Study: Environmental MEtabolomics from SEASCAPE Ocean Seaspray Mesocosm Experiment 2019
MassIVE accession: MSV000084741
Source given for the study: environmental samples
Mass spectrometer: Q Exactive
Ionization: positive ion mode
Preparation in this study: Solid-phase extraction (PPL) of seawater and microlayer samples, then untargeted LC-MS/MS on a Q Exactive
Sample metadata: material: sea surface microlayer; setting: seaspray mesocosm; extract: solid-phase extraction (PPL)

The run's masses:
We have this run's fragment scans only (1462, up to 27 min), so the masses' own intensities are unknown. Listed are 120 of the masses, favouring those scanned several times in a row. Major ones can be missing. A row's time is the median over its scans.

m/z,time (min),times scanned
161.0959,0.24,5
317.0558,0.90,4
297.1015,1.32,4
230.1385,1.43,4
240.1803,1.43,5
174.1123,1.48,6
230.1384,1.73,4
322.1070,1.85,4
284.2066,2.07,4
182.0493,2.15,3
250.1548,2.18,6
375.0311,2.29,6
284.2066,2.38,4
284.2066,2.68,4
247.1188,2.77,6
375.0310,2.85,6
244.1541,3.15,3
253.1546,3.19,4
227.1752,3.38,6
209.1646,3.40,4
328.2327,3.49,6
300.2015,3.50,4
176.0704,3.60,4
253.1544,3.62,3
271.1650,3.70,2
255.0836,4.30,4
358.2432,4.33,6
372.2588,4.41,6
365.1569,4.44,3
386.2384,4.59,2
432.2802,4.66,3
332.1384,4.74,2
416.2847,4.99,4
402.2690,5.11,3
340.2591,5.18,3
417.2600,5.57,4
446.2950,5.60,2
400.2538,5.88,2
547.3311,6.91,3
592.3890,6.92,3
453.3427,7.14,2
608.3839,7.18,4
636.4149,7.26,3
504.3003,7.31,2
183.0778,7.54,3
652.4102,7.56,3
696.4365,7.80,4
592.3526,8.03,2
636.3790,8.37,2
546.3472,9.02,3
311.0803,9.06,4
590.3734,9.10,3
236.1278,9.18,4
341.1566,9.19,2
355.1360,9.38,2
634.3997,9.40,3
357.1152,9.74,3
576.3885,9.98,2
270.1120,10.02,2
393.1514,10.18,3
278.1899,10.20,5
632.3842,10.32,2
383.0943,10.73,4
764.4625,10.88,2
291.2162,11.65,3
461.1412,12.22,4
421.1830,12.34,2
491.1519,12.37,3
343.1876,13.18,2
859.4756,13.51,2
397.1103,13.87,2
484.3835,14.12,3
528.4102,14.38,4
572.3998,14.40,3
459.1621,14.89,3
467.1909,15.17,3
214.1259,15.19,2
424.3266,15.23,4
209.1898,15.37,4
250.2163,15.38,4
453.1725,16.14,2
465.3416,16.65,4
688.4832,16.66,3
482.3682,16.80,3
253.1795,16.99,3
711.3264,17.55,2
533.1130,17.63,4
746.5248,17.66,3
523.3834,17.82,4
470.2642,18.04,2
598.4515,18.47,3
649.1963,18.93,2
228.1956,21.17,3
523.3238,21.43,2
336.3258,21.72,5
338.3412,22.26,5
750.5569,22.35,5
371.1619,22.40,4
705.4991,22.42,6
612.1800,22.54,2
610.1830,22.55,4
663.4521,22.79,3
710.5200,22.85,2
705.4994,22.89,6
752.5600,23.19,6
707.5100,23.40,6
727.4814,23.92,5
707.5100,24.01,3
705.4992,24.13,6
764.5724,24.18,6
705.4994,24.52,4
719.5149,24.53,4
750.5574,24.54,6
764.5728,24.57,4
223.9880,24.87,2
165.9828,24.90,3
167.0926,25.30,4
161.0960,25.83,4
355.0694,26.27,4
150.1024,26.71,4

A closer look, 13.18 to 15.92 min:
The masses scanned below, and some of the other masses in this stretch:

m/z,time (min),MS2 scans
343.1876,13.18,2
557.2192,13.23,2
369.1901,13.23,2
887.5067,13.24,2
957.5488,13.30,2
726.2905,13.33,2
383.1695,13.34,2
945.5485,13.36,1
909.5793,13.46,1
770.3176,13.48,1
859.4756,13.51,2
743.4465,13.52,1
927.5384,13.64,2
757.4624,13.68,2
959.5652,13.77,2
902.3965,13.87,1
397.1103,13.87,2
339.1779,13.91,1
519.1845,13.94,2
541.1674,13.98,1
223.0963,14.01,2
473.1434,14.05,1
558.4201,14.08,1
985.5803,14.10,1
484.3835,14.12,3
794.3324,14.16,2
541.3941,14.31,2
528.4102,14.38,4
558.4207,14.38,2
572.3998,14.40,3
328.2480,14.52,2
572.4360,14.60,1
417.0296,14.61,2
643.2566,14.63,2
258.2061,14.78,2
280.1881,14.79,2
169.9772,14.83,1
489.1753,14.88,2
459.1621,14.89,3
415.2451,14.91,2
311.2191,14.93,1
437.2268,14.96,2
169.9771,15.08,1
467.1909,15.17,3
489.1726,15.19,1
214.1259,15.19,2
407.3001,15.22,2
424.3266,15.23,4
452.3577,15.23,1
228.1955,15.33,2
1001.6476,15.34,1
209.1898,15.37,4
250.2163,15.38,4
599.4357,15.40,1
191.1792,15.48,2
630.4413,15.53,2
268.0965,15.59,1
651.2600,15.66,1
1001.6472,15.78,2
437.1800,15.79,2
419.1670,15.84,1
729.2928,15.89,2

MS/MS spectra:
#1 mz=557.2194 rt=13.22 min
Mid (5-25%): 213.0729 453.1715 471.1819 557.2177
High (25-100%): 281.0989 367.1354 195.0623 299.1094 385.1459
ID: Likely CC(O)CC(=O)OC(C)CC(=O)OC(C)CC(=O)OC(C)CC(=O)OC(C)CC(=O)OC(C)CC(=O)O (C24H38O13, [M+Na]+). Confidence 0.79.
Peak assignments:
  195.0623 C8H12NaO4+
  213.0729 C8H14NaO5+
  281.0989 C12H18NaO6+
  299.1094 C12H20NaO7+
  367.1354 C16H24NaO8+ (C8H14O5 lost)
  385.1459 C16H26NaO9+ (C8H12O4 lost)
  453.1715 C20H30NaO10+ (C4H8O3 lost)
  471.1819 C20H32NaO11+ (C4H6O2 lost)
  557.2177 C24H38NaO13+ precursor
Structure candidates for C24H38O13 [M+Na]+, most likely first:
  CC(O)CC(=O)OC(C)CC(=O)OC(C)CC(=O)OC(C)CC(=O)OC(C)CC(=O)OC(C)CC(=O)O, p=0.79
  other, p=0.21

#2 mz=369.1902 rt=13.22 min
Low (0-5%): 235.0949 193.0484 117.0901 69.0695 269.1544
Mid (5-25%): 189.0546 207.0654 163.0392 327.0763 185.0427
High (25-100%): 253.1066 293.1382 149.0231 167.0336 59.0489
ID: C19H29O7+; most likely C19H28O7 as [M+H]+. No structure assigned. Confidence 0.76.
Peak assignments:
  59.0489 C3H7O+
  149.0231 C8H5O3+
  163.0392 C9H7O3+
  167.0336 C8H7O4+
  189.0546 C11H9O3+
  193.0484 C10H9O4+ (C9H20O3 lost)
  207.0654 C11H11O4+ (C8H18O3 lost)
  235.0949 C13H15O4+ (C6H14O3 lost)
  253.1066 C13H17O5+ (C6H12O2 lost)
  293.1382 C16H21O5+ (C3H8O2 lost)

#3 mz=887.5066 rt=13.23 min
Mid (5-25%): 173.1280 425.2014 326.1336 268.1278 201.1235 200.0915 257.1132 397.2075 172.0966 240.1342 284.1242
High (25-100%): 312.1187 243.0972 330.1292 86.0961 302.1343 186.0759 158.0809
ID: Low-mass fragments fit 173.1280 C8H17N2O2+, 172.0966 C8H14NO3+, 158.0809 C7H12NO3+, 86.0961 C5H12N+.

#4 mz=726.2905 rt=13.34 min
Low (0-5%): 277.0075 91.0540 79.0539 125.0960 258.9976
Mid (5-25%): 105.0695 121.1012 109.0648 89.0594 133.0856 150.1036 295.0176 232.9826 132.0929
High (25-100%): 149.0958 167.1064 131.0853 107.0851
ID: Low-mass fragments fit 167.1064 C10H15O2+, 149.0958 C10H13O+, 133.0856 C6H13O3+, 131.0853 C10H11+, 121.1012 C9H13+, 109.0648 C7H9O+, 107.0851 C8H11+, 105.0695 C8H9+, 89.0594 C4H9O2+.

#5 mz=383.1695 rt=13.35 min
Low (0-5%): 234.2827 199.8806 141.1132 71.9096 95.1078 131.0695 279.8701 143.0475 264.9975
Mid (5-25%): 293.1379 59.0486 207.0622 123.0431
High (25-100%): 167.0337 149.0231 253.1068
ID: C19H27O8+; most likely C19H26O8 as [M+H]+. No structure assigned. Confidence 0.73.
Peak assignments:
  59.0486 C3H7O+
  123.0431 C7H7O2+
  131.0695 C6H11O3+
  149.0231 C8H5O3+
  167.0337 C8H7O4+
  253.1068 C13H17O5+ (C6H10O3 lost)
  293.1379 C16H21O5+ (C3H6O3 lost)

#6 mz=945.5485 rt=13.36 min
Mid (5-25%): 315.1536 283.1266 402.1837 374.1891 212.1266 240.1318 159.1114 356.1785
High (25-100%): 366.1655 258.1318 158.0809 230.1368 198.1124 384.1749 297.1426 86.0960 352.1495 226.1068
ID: Low-mass fragments fit 158.0809 C7H12NO3+, 86.0960 C5H12N+.

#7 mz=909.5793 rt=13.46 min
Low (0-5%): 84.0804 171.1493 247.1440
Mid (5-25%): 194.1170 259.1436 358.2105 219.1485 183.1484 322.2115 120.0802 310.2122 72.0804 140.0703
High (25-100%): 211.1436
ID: Low-mass fragments fit 140.0703 C7H10NO2+, 120.0802 C8H10N+, 72.0804 C4H10N+.

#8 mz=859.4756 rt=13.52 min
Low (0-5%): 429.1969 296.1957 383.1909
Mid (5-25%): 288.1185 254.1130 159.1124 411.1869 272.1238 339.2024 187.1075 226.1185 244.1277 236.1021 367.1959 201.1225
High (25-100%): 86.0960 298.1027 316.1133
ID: Best ion formula, uncertain: C38H67N8O14+. Confidence 0.68.
Peak assignments:
  86.0960 C5H12N+
  159.1124 C7H15N2O2+
  187.1075 C8H15N2O3+
  201.1225 C9H17N2O3+
  226.1185 C10H16N3O3+
  236.1021 C11H14N3O3+
  244.1277 C10H18N3O4+
  254.1130 C11H16N3O4+
  296.1957 C15H26N3O3+
  298.1027 C12H16N3O6+
  316.1133 C12H18N3O7+

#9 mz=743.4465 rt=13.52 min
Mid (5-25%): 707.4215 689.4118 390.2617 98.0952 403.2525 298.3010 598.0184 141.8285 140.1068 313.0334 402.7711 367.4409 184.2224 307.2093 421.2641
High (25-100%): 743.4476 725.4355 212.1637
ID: Best ion formula, uncertain: C41H63N2O10+. A better scan would help confirm this. Confidence 0.80.
Peak assignments:
  98.0952 C6H12N+
  140.1068 C8H14NO+
  212.1637 C12H22NO2+
  313.0334 C16H9O7+
  390.2617 C23H36NO4+
  725.4355 C41H61N2O9+ (H2O lost)
  743.4476 C41H63N2O10+ precursor

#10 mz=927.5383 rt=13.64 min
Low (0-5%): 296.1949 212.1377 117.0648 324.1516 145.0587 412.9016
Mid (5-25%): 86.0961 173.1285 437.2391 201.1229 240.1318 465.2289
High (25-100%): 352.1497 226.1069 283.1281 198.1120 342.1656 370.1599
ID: Low-mass fragments fit 173.1285 C8H17N2O2+, 86.0961 C5H12N+.

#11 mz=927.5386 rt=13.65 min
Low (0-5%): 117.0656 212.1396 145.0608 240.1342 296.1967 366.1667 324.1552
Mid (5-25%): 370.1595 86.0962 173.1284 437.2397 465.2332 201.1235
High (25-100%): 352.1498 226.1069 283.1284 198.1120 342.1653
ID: Low-mass fragments fit 173.1284 C8H17N2O2+, 86.0962 C5H12N+.

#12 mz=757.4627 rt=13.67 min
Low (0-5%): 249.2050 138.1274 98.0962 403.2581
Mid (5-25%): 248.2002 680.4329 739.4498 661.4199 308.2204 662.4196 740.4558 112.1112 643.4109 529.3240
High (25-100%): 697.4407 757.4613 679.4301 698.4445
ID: Best ion formula, uncertain: C42H65N2O10+. A better scan would help confirm this. Confidence 0.85.
Peak assignments:
  98.0962 C6H12N+
  112.1112 C7H14N+
  138.1274 C9H16N+
  248.2002 C16H26NO+
  308.2204 C18H30NO3+
  403.2581 C23H35N2O4+
  529.3240 C30H45N2O6+
  661.4199 C40H57N2O6+
  679.4301 C40H59N2O7+ (C2H6O3 lost)
  697.4407 C40H61N2O8+ (C2H4O2 lost)
  739.4498 C42H63N2O9+ (H2O lost)
  757.4613 C42H65N2O10+ precursor

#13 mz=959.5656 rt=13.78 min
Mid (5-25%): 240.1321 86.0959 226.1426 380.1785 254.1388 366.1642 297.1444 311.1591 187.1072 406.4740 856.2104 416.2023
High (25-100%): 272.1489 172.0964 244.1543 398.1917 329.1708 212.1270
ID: Low-mass fragments fit 172.0964 C8H14NO3+, 86.0959 C5H12N+.

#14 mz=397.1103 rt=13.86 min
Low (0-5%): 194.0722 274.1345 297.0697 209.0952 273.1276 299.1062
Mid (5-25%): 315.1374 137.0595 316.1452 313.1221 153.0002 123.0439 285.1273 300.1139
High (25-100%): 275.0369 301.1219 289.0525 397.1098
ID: C22H21O5S+; most likely C22H20O5S as [M+H]+. No structure assigned. Confidence 0.87.
Peak assignments:
  123.0439 C7H7O2+
  137.0595 C8H9O2+
  153.0002 C7H5O2S+
  275.0369 C14H11O4S+ (C8H10O lost)
  285.1273 C21H17O+ (CH4O4S lost)
  289.0525 C15H13O4S+ (C7H8O lost)
  301.1219 C21H17O2+ (CH4O3S lost)
  313.1221 C22H17O2+
  315.1374 C22H19O2+ (H2O3S lost)
  316.1452 C22H20O2+•
  397.1098 C22H21O5S+ precursor

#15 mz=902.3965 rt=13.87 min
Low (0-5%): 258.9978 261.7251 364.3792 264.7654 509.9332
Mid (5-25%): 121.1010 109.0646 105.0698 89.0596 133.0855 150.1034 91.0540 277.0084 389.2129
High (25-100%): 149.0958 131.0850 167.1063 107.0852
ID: Low-mass fragments fit 167.1063 C10H15O2+, 149.0958 C10H13O+, 133.0855 C6H13O3+, 131.0850 C10H11+, 121.1010 C9H13+, 109.0646 C7H9O+, 107.0852 C8H11+, 105.0698 C8H9+, 91.0540 C7H7+, 89.0596 C4H9O2+.

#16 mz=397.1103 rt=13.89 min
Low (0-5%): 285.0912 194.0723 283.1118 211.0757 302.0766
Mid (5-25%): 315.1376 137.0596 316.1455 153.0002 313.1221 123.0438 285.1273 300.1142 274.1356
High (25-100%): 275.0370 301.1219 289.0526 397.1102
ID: C22H21O5S+; most likely C22H20O5S as [M+H]+. No structure assigned. Confidence 0.87.
Peak assignments:
  123.0438 C7H7O2+
  137.0596 C8H9O2+
  153.0002 C7H5O2S+
  275.0370 C14H11O4S+ (C8H10O lost)
  285.0912 C20H13O2+
  285.1273 C21H17O+ (CH4O4S lost)
  289.0526 C15H13O4S+ (C7H8O lost)
  301.1219 C21H17O2+ (CH4O3S lost)
  313.1221 C22H17O2+
  315.1376 C22H19O2+ (H2O3S lost)
  316.1455 C22H20O2+•
  397.1102 C22H21O5S+ precursor

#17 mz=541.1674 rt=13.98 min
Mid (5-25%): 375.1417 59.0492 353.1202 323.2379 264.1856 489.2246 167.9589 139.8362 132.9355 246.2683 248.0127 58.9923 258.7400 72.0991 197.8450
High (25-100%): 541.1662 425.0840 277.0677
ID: C26H30NaO11+; most likely C26H30O11 as [M+Na]+. No structure assigned. Confidence 0.77.
Peak assignments:
  59.0492 C3H7O+
  264.1856 C20H24+•
  277.0677 C12H14NaO6+
  353.1202 C15H22NaO8+ (C11H8O3 lost)
  375.1417 C20H23O7+ (C6H7NaO4 lost)
  425.0840 C20H18NaO9+ (C6H12O2 lost)
  541.1662 C26H30NaO11+ precursor

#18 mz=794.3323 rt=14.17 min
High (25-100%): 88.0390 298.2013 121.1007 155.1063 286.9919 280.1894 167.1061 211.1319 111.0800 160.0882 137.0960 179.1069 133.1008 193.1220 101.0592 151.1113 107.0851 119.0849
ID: Low-mass fragments fit 155.1063 C9H15O2+, 151.1113 C10H15O+, 137.0960 C9H13O+, 133.1008 C10H13+, 121.1007 C9H13+, 119.0849 C9H11+, 111.0800 C7H11O+, 107.0851 C8H11+, 101.0592 C5H9O2+, 88.0390 C3H6NO2+.

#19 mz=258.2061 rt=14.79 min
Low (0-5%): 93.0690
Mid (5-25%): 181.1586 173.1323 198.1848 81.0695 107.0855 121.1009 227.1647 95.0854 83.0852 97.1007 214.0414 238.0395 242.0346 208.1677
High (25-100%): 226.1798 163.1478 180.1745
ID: C14H28NO3+; most likely C14H27NO3 as [M+H]+. No structure assigned. Confidence 0.99. Likely class: Fatty Acyls.
Peak assignments:
  81.0695 C6H9+ (C8H19NO3 lost)
  83.0852 C6H11+ (C8H17NO3 lost)
  93.0690 C7H9+
  95.0854 C7H11+ (C7H17NO3 lost)
  97.1007 C7H13+ (C7H15NO3 lost)
  107.0855 C8H11+
  121.1009 C9H13+
  163.1478 C12H19+
  173.1323 C13H17+
  180.1745 C12H22N+ (C2H6O3 lost)
  181.1586 C12H21O+ (C2H7NO2 lost)
  198.1848 C12H24NO+ (C2H4O2 lost)
  226.1798 C13H24NO2+ (CH4O lost)
Structure candidates for C14H27NO3 [M+H]+, most likely first:
  COC(=O)CCCCCCCCCCCC(N)=O (in silico), p=0.09
  14-amino-14-oxotetradecanoic acid, NC(=O)CCCCCCCCCCCCC(=O)O (in silico), p=0.03
  other, p=0.88

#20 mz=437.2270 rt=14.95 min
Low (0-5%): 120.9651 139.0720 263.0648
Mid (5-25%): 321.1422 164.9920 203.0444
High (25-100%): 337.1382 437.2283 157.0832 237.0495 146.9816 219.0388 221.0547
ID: C18H39NaO8P+; most likely C18H39O8P as [M+Na]+. No structure assigned. Confidence 0.97.
Peak assignments:
  146.9816 C2H5NaO4P+
  157.0832 C6H14NaO3+
  164.9920 C2H7NaO5P+
  203.0444 C6H13NaO4P+
  219.0388 C6H13NaO5P+
  221.0547 C6H15NaO5P+
  237.0495 C6H15NaO6P+
  321.1422 C12H27NaO6P+ (C6H12O2 lost)
  337.1382 C12H27NaO7P+ (C6H12O lost)
  437.2283 C18H39NaO8P+ precursor
Structure candidates for C18H39O8P [M+Na]+, most likely first:
  bis(2-butoxyethyl) 2-(4-hydroxybutoxy)ethyl phosphate, CCCCOCCOP(=O)(OCCOCCCC)OCCOCCCCO, p=0.36
  bis(2-butoxyethyl) 2-(3-hydroxybutoxy)ethyl phosphate, CCCCOCCOP(=O)(OCCOCCCC)OCCOCCC(C)O, p=0.25
  bis(2-butoxyethyl) 2-(2-hydroxybutoxy)ethyl phosphate, CCCCOCCOP(=O)(OCCOCCCC)OCCOCC(O)CC (in silico), p=0.04
  other, p=0.35

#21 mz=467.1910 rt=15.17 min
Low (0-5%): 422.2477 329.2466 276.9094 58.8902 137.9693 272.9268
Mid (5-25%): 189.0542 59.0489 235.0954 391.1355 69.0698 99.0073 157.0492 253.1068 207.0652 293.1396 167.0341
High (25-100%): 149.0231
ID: Ion formula C23H31O10+; adduct and structure open. Confidence 0.95.
Peak assignments:
  59.0489 C3H7O+
  69.0698 C5H9+
  99.0073 C4H3O3+
  149.0231 C8H5O3+
  157.0492 C7H9O4+
  167.0341 C8H7O4+
  189.0542 C11H9O3+
  207.0652 C11H11O4+
  235.0954 C13H15O4+
  253.1068 C13H17O5+

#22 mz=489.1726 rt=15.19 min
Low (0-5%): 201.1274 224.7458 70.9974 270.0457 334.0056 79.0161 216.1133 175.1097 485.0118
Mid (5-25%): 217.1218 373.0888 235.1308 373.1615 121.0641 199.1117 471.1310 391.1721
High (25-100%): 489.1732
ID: Best ion formula, uncertain: C23H30NaO10+. Confidence 0.59.
Peak assignments:
  79.0161 C3H4NaO+
  121.0641 C8H9O+
  175.1097 C10H16NaO+
  199.1117 C14H15O+
  201.1274 C14H17O+
  216.1133 C14H16O2+•
  217.1218 C14H17O2+
  373.0888 C17H18NaO8+ (C6H12O2 lost)
  373.1615 C19H26NaO6+ (C4H4O4 lost)
  391.1721 C19H28NaO7+ (C4H2O3 lost)
  489.1732 C23H30NaO10+ precursor

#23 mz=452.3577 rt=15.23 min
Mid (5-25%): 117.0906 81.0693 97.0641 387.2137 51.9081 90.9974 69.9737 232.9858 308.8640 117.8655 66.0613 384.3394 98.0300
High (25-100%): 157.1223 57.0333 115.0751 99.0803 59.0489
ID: C23H50NO7+; most likely C23H46O7 as [M+NH4]+. No structure assigned. Confidence 0.92.
Peak assignments:
  57.0333 C3H5O+
  59.0489 C3H7O+
  81.0693 C6H9+
  97.0641 C6H9O+
  99.0803 C6H11O+
  115.0751 C6H11O2+
  117.0906 C6H13O2+
  157.1223 C9H17O2+

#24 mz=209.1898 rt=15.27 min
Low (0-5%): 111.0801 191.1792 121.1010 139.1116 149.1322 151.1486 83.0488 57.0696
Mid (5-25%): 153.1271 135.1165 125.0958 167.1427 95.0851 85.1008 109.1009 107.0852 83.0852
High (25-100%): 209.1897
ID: Ion formula C14H25O+; adduct and structure open. Confidence 1.00.
Peak assignments:
  57.0696 C4H9+ (C10H16O lost)
  83.0488 C5H7O+ (C9H18 lost)
  83.0852 C6H11+ (C8H14O lost)
  85.1008 C6H13+ (C8H12O lost)
  95.0851 C7H11+ (C7H14O lost)
  107.0852 C8H11+ (C6H14O lost)
  109.1009 C8H13+ (C6H12O lost)
  111.0801 C7H11O+ (C7H14 lost)
  121.1010 C9H13+ (C5H12O lost)
  125.0958 C8H13O+ (C6H12 lost)
  135.1165 C10H15+ (C4H10O lost)
  139.1116 C9H15O+ (C5H10 lost)
  149.1322 C11H17+ (C3H8O lost)
  151.1486 C11H19+ (C3H6O lost)
  153.1271 C10H17O+ (C4H8 lost)
  167.1427 C11H19O+ (C3H6 lost)
  191.1792 C14H23+ (H2O lost)
  209.1897 C14H25O+ precursor

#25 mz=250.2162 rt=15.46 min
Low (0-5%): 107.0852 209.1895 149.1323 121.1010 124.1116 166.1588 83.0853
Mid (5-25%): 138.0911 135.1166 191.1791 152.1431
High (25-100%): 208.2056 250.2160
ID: Ion formula C16H28NO+; adduct and structure open. Confidence 0.99.
Peak assignments:
  107.0852 C8H11+ (C8H17NO lost)
  135.1166 C10H15+ (C6H13NO lost)
  138.0911 C8H12NO+ (C8H16 lost)
  149.1323 C11H17+ (C5H11NO lost)
  152.1431 C10H18N+ (C6H10O lost)
  191.1791 C14H23+ (C2H5NO lost)
  208.2056 C14H26N+ (C2H2O lost)
  209.1895 C14H25O+ (C2H3N lost)
  250.2160 C16H28NO+ precursor

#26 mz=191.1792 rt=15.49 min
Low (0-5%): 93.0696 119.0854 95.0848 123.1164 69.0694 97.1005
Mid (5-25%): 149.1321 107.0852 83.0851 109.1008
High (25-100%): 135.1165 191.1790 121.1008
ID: Ion formula C14H23+; adduct and structure open. Confidence 1.00.
Peak assignments:
  83.0851 C6H11+ (C8H12 lost)
  107.0852 C8H11+ (C6H12 lost)
  109.1008 C8H13+ (C6H10 lost)
  121.1008 C9H13+ (C5H10 lost)
  135.1165 C10H15+ (C4H8 lost)
  149.1321 C11H17+ (C3H6 lost)
  191.1790 C14H23+ precursor

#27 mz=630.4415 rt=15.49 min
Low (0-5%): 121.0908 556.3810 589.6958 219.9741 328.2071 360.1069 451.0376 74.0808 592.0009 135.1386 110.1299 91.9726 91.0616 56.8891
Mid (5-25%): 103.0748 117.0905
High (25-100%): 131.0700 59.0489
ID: C30H64NO12+; most likely C30H60O12 as [M+NH4]+. No structure assigned. Confidence 0.94.
Peak assignments:
  59.0489 C3H7O+
  103.0748 C5H11O2+
  117.0905 C6H13O2+
  131.0700 C6H11O3+
Structure candidates for C30H60O12 [M+NH4]+, most likely first:
  CC(O)COC(C)COC(C)COC(C)COC(C)COC(C)COC(C)COC(C)COC(C)COC(C)C(=O)O (in silico), p=0.11
  CC(O)COC(C)COC(C)COC(C)COC(C)COC(C)COC(C)COC(C)COC(C)COCCC(=O)O, p=0.04
  other, p=0.85

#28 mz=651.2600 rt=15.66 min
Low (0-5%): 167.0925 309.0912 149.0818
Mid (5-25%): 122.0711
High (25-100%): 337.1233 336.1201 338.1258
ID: Low-mass fragments fit 122.0711 C6H8N3+. Ranked ion formulas (unconfirmed): C35H38F3N4O3S+ 0.24.

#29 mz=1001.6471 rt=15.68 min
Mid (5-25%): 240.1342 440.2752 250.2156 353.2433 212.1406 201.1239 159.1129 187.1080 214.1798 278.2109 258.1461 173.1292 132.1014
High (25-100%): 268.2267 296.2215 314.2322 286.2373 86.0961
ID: Low-mass fragments fit 132.1014 C6H14NO2+, 86.0961 C5H12N+.

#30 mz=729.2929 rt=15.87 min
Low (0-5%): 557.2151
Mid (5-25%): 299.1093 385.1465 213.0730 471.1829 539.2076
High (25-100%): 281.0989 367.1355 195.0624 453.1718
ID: C32H50NaO17+; most likely C32H50O17 as [M+Na]+. No structure assigned. Confidence 1.00.
Peak assignments:
  195.0624 C8H12NaO4+
  213.0730 C8H14NaO5+
  281.0989 C12H18NaO6+
  299.1093 C12H20NaO7+
  367.1355 C16H24NaO8+
  385.1465 C16H26NaO9+
  453.1718 C20H30NaO10+
  471.1829 C20H32NaO11+
  539.2076 C24H36NaO12+ (C8H14O5 lost)
Structure candidates for C32H50O17 [M+Na]+, most likely first:
  CC(O)CC(=O)OC(C)CC(=O)OC(C)CC(=O)OC(C)CC(=O)OC(C)CC(=O)OC(C)CC(=O)OC(C)CC(=O)OC(C)CC(=O)O (in silico), p=0.23
  other, p=0.77

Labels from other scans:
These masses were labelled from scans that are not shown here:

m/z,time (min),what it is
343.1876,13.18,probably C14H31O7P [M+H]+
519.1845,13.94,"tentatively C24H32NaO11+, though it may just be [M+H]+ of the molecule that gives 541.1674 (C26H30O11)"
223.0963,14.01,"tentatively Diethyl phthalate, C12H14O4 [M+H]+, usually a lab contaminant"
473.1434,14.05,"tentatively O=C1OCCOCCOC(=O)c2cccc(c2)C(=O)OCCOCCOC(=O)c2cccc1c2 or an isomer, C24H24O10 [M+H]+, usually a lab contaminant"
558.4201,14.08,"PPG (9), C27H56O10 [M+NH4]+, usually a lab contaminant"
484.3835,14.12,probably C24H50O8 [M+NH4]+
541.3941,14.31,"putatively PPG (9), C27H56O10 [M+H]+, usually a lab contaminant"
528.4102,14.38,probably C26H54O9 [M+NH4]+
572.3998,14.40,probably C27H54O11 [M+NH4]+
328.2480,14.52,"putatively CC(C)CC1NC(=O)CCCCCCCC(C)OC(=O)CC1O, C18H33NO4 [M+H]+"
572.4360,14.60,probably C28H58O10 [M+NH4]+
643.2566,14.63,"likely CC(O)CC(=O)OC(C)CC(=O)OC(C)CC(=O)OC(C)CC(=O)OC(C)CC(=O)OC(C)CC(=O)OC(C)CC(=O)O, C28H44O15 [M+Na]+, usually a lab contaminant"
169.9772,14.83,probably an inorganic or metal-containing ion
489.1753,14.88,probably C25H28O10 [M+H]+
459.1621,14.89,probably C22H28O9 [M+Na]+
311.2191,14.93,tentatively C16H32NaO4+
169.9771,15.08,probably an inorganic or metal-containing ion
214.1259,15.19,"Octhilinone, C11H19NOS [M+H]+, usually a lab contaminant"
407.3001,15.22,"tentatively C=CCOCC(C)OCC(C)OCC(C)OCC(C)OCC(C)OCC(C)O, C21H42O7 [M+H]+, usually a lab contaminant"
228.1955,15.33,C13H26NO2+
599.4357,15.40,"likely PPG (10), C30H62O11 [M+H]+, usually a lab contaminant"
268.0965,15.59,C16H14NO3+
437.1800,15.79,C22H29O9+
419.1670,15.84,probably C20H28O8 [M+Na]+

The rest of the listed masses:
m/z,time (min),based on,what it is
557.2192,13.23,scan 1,"likely CC(O)CC(=O)OC(C)CC(=O)OC(C)CC(=O)OC(C)CC(=O)OC(C)CC(=O)OC(C)CC(=O)O, C24H38O13 [M+Na]+, usually a lab contaminant"
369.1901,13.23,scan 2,probably C19H28O7 [M+H]+
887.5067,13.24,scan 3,unknown
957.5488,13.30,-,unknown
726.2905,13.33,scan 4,unknown
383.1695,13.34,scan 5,probably C19H26O8 [M+H]+
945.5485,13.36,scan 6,unknown
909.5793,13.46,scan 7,unknown
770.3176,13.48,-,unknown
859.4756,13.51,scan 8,tentatively C38H67N8O14+
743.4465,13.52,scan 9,tentatively C41H63N2O10+
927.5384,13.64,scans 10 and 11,unknown
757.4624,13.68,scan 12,tentatively C42H65N2O10+
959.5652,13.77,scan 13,unknown
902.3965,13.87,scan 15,unknown
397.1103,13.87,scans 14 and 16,probably C22H20O5S [M+H]+
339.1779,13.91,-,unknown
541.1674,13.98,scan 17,probably C26H30O11 [M+Na]+
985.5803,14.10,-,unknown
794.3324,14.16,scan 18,unknown
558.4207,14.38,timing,"probably [M+NH4]+ of the molecule that gives 541.3941 (putatively PPG (9)), usually a lab contaminant"
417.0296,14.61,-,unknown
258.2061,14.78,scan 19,probably C14H27NO3 [M+H]+
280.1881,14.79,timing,probably [M+Na]+ of the molecule that gives 258.2061 (C14H27NO3)
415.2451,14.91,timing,probably [M+H]+ of the molecule that gives 437.2268 (C18H39O8P)
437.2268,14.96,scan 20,probably C18H39O8P [M+Na]+
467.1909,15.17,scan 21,C23H31O10+
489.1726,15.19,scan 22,tentatively C23H30NaO10+
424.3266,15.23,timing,"probably [M+NH4]+ of the molecule that gives 407.3001 (tentatively C=CCOCC(C)OCC(C)OCC(C)OCC(C)OCC(C)OCC(C)O), usually a lab contaminant"
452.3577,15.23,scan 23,probably C23H46O7 [M+NH4]+
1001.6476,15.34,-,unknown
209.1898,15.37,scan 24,C14H25O+
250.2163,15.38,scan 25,C16H28NO+
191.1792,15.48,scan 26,C14H23+
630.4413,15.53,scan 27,probably C30H60O12 [M+NH4]+
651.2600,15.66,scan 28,unknown
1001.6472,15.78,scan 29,unknown
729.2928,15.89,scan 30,probably C32H50O17 [M+Na]+

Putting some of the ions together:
- At 14.31 min, 2 masses probably come from one molecule, putatively PPG (9) (C27H56O10), usually a lab contaminant: 541.3941 [M+H]+ and 558.4207 [M+NH4]+.
- At 14.78 min, 2 masses probably come from one molecule, C14H27NO3: 258.2061 [M+H]+ and 280.1881 [M+Na]+.
- At 14.96 min, 2 masses probably come from one molecule, C18H39O8P: 437.2268 [M+Na]+ and 415.2451 [M+H]+.
- At 15.22 min, 2 masses probably come from one molecule, tentatively C=CCOCC(C)OCC(C)OCC(C)OCC(C)OCC(C)OCC(C)O (C21H42O7), usually a lab contaminant: 407.3001 [M+H]+ and 424.3266 [M+NH4]+.